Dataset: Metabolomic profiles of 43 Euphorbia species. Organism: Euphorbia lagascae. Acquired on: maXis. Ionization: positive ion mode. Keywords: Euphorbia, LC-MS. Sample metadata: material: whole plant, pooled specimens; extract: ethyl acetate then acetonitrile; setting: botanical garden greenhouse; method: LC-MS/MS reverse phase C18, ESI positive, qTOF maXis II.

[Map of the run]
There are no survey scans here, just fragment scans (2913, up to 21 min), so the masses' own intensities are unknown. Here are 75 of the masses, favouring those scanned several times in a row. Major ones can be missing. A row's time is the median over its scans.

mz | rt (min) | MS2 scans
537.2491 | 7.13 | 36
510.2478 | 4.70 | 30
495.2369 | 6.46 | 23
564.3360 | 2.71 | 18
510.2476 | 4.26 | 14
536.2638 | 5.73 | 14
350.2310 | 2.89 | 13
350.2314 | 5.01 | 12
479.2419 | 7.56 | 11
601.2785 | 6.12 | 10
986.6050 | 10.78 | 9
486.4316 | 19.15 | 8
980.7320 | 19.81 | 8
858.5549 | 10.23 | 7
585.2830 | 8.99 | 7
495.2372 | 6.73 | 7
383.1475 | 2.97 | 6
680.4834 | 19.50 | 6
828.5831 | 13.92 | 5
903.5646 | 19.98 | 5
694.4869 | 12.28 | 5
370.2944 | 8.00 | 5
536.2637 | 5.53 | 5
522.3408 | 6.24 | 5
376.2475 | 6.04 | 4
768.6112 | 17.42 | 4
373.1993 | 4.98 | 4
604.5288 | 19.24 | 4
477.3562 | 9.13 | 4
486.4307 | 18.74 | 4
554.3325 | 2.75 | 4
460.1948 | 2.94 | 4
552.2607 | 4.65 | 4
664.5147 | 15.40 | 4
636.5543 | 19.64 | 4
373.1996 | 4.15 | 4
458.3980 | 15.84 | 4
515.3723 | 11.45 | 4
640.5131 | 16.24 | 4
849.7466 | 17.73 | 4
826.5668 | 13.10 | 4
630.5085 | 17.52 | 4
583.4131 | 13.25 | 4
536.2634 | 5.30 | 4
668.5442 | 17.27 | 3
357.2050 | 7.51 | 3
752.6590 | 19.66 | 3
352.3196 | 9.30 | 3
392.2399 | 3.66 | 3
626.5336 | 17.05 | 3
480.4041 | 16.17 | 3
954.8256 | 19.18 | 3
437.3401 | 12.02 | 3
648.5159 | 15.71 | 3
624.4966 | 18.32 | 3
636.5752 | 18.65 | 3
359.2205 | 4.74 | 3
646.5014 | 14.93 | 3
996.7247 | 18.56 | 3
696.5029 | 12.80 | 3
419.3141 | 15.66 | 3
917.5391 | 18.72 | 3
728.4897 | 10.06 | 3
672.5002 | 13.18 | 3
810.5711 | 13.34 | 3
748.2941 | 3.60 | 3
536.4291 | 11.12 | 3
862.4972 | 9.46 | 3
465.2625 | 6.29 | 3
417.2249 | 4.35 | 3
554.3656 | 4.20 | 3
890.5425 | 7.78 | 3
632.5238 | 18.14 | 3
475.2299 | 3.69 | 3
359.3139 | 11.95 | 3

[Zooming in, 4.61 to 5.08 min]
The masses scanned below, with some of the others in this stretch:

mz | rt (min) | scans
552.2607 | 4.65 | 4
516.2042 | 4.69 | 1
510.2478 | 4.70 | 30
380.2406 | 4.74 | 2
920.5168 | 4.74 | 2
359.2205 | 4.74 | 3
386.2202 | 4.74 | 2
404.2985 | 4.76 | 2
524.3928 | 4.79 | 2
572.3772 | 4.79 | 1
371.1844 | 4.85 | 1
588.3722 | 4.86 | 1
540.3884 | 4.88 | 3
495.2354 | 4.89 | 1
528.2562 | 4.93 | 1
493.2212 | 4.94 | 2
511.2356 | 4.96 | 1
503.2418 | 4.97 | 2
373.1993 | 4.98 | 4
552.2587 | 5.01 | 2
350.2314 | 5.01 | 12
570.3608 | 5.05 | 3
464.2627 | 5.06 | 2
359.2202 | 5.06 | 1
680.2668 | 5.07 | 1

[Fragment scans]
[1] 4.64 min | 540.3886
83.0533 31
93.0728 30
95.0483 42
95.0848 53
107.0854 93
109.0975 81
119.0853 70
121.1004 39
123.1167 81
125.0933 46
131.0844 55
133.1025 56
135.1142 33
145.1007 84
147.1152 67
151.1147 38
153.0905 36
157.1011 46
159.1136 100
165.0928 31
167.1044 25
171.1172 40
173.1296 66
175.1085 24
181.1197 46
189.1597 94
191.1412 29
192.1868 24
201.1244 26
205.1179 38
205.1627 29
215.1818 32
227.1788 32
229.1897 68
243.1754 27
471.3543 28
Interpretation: Ion formula C30H54NO7+; adduct and structure open. This scan alone may not settle the call. Some main peaks are unassigned, so the spectrum may be mixed.

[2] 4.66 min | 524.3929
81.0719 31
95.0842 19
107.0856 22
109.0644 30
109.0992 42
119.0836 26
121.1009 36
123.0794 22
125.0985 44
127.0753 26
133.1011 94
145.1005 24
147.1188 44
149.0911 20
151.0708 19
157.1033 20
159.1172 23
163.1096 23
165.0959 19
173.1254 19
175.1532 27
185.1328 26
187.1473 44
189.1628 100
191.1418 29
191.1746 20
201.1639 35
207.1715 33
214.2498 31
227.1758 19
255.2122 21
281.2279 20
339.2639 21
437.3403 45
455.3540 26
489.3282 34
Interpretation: Ion formula C30H54NO6+; adduct and structure open.

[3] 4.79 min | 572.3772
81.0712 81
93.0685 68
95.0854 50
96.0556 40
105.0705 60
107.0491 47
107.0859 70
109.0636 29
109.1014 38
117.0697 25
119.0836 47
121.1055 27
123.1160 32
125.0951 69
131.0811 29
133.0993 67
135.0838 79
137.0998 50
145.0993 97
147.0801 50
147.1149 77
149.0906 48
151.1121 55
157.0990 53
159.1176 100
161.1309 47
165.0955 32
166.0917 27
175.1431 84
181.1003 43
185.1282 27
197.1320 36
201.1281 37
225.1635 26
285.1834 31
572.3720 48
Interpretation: Best ion formula, uncertain: C30H54NO9+.

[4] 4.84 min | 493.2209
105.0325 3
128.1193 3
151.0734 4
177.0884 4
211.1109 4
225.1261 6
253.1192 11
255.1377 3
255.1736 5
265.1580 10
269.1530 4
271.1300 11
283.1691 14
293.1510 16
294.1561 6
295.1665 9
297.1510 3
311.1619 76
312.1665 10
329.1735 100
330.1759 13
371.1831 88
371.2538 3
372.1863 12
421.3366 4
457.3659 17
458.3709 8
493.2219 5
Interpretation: C29H33O7+; most likely C29H32O7 as [M+H]+. No structure assigned.
Chance of each structure for C29H32O7 [M+H]+:
  Anthoptilide D, CC(=O)OC1C(=O)C=C(C)C2CC3=C(C)C(=O)OC3C=C(C)CCC(OC(=O)c3ccccc3)C21C: 0.17
  none of these: 0.83

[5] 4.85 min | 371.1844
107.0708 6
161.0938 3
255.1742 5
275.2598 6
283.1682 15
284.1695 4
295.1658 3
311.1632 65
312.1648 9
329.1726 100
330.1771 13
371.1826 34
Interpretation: Losses from the precursor: C2H2O to 329.1726, C2H4O2 to 311.1632. Best ion formula, uncertain: C22H27O5+. May be an in-source fragment.

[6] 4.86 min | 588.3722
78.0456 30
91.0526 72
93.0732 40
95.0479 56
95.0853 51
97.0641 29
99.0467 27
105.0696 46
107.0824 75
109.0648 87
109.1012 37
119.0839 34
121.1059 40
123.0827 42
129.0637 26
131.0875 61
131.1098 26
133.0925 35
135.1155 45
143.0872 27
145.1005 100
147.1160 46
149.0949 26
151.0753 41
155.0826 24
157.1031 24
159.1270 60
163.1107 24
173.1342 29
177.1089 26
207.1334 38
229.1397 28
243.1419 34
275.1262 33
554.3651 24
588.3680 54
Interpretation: Fragments with one fitting formula: 145.1005 C11H13+, 109.0648 C7H9O+, 105.0696 C8H9+, 95.0853 C7H11+, 91.0526 C7H7+.

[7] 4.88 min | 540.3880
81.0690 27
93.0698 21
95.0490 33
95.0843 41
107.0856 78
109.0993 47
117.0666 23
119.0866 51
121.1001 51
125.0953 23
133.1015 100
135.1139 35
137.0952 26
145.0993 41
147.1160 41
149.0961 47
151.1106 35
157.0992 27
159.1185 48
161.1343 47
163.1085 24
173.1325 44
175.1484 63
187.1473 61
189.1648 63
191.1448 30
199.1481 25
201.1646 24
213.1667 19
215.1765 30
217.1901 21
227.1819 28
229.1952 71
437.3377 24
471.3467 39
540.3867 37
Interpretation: Best ion formula, uncertain: C30H54NO7+. This scan alone may not settle the call.

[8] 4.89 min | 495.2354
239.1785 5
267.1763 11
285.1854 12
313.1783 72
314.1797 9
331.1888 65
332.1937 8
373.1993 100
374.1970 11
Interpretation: Ion formula C29H35O7+; adduct and structure open.

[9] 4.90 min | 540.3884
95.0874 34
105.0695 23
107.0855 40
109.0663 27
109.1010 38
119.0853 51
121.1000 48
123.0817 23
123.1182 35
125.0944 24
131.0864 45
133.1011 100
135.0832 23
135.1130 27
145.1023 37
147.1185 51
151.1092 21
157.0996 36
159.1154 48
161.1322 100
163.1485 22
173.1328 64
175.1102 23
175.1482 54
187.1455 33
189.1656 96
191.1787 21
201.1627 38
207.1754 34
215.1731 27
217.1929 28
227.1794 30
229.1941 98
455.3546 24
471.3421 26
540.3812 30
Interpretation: Ion formula C30H54NO7+; adduct and structure open.

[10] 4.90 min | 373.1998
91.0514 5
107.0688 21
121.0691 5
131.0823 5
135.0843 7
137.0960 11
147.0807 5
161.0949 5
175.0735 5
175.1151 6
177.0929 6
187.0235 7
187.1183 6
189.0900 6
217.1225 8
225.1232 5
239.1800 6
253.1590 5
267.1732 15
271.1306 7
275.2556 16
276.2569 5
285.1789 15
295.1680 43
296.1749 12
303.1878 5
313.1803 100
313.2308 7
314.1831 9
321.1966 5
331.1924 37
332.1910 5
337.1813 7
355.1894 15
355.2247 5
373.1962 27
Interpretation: Ion formula C22H29O5+; adduct and structure open. May be an in-source fragment.

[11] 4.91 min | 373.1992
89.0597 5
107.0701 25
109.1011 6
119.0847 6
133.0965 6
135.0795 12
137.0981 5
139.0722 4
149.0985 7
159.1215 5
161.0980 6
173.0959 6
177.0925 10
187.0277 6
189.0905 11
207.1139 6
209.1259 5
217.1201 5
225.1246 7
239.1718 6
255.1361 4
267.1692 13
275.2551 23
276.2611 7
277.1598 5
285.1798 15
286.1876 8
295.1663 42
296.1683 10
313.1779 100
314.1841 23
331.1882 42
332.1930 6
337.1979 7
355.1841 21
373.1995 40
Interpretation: Ion formula C22H29O5+; adduct and structure open. May be an in-source fragment.

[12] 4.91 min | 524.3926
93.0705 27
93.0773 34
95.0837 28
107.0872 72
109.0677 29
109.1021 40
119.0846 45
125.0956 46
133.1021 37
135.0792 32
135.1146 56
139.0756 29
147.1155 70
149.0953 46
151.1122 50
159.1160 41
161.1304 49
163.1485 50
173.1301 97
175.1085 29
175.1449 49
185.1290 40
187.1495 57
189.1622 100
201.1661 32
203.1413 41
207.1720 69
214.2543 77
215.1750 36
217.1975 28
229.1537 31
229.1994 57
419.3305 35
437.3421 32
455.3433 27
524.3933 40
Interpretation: Best ion formula, uncertain: C30H54NO6+.

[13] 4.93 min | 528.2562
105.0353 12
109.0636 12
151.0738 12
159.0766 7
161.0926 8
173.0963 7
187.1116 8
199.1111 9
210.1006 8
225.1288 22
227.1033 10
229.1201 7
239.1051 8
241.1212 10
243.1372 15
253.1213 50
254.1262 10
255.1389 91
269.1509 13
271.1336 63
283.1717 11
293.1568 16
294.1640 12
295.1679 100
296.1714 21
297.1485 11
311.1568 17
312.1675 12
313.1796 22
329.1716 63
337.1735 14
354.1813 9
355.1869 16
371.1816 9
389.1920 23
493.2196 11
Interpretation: Best ion formula, uncertain: C29H38NO8+.

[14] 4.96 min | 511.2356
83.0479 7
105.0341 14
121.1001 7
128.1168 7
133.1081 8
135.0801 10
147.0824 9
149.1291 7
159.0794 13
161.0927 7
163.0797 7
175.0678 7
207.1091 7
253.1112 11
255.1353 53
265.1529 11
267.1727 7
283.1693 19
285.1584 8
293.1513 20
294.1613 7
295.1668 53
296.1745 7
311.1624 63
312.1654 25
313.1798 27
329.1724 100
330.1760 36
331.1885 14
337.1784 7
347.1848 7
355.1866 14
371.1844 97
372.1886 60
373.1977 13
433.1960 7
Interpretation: Fragments with one fitting formula: 135.0801 C9H11O+, 128.1168 C6H14N3+.

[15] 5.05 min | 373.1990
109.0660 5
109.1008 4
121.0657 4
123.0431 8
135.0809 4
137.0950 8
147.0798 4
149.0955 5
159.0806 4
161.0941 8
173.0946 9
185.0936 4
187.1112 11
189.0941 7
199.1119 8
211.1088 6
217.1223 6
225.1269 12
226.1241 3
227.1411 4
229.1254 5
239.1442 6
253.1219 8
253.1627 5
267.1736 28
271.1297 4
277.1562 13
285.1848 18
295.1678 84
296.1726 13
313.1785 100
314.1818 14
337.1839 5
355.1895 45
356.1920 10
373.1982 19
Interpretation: Ion formula C22H29O5+; adduct and structure open.

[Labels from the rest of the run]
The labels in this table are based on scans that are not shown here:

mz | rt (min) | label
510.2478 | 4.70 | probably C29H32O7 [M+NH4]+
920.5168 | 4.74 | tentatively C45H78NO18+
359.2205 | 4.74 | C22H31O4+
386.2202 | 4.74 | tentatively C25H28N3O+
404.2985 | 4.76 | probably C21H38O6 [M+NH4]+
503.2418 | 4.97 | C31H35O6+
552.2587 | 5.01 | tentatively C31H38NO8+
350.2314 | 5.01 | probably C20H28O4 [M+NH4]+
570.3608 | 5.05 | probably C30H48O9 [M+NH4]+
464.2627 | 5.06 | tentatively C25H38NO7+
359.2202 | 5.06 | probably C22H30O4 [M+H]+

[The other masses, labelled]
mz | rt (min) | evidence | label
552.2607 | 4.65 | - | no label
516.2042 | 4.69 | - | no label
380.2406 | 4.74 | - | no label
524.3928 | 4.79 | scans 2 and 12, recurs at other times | probably C30H54NO6+ (perhaps background, or a peak's tail)
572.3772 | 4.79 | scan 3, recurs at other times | tentatively C30H54NO9+ (perhaps background, or a peak's tail)
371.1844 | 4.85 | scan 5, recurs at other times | tentatively C22H27O5+ (perhaps background, or a peak's tail)
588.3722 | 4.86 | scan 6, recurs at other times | no label (perhaps background, or a peak's tail)
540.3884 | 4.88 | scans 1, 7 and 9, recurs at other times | probably C30H54NO7+ (the spectrum may be mixed) (perhaps background, or a peak's tail)
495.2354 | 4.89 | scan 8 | C29H35O7+
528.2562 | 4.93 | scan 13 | tentatively C29H38NO8+
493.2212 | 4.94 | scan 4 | probably C29H32O7 [M+H]+
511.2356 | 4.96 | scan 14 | no label
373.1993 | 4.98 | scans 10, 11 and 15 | probably C22H29O5+
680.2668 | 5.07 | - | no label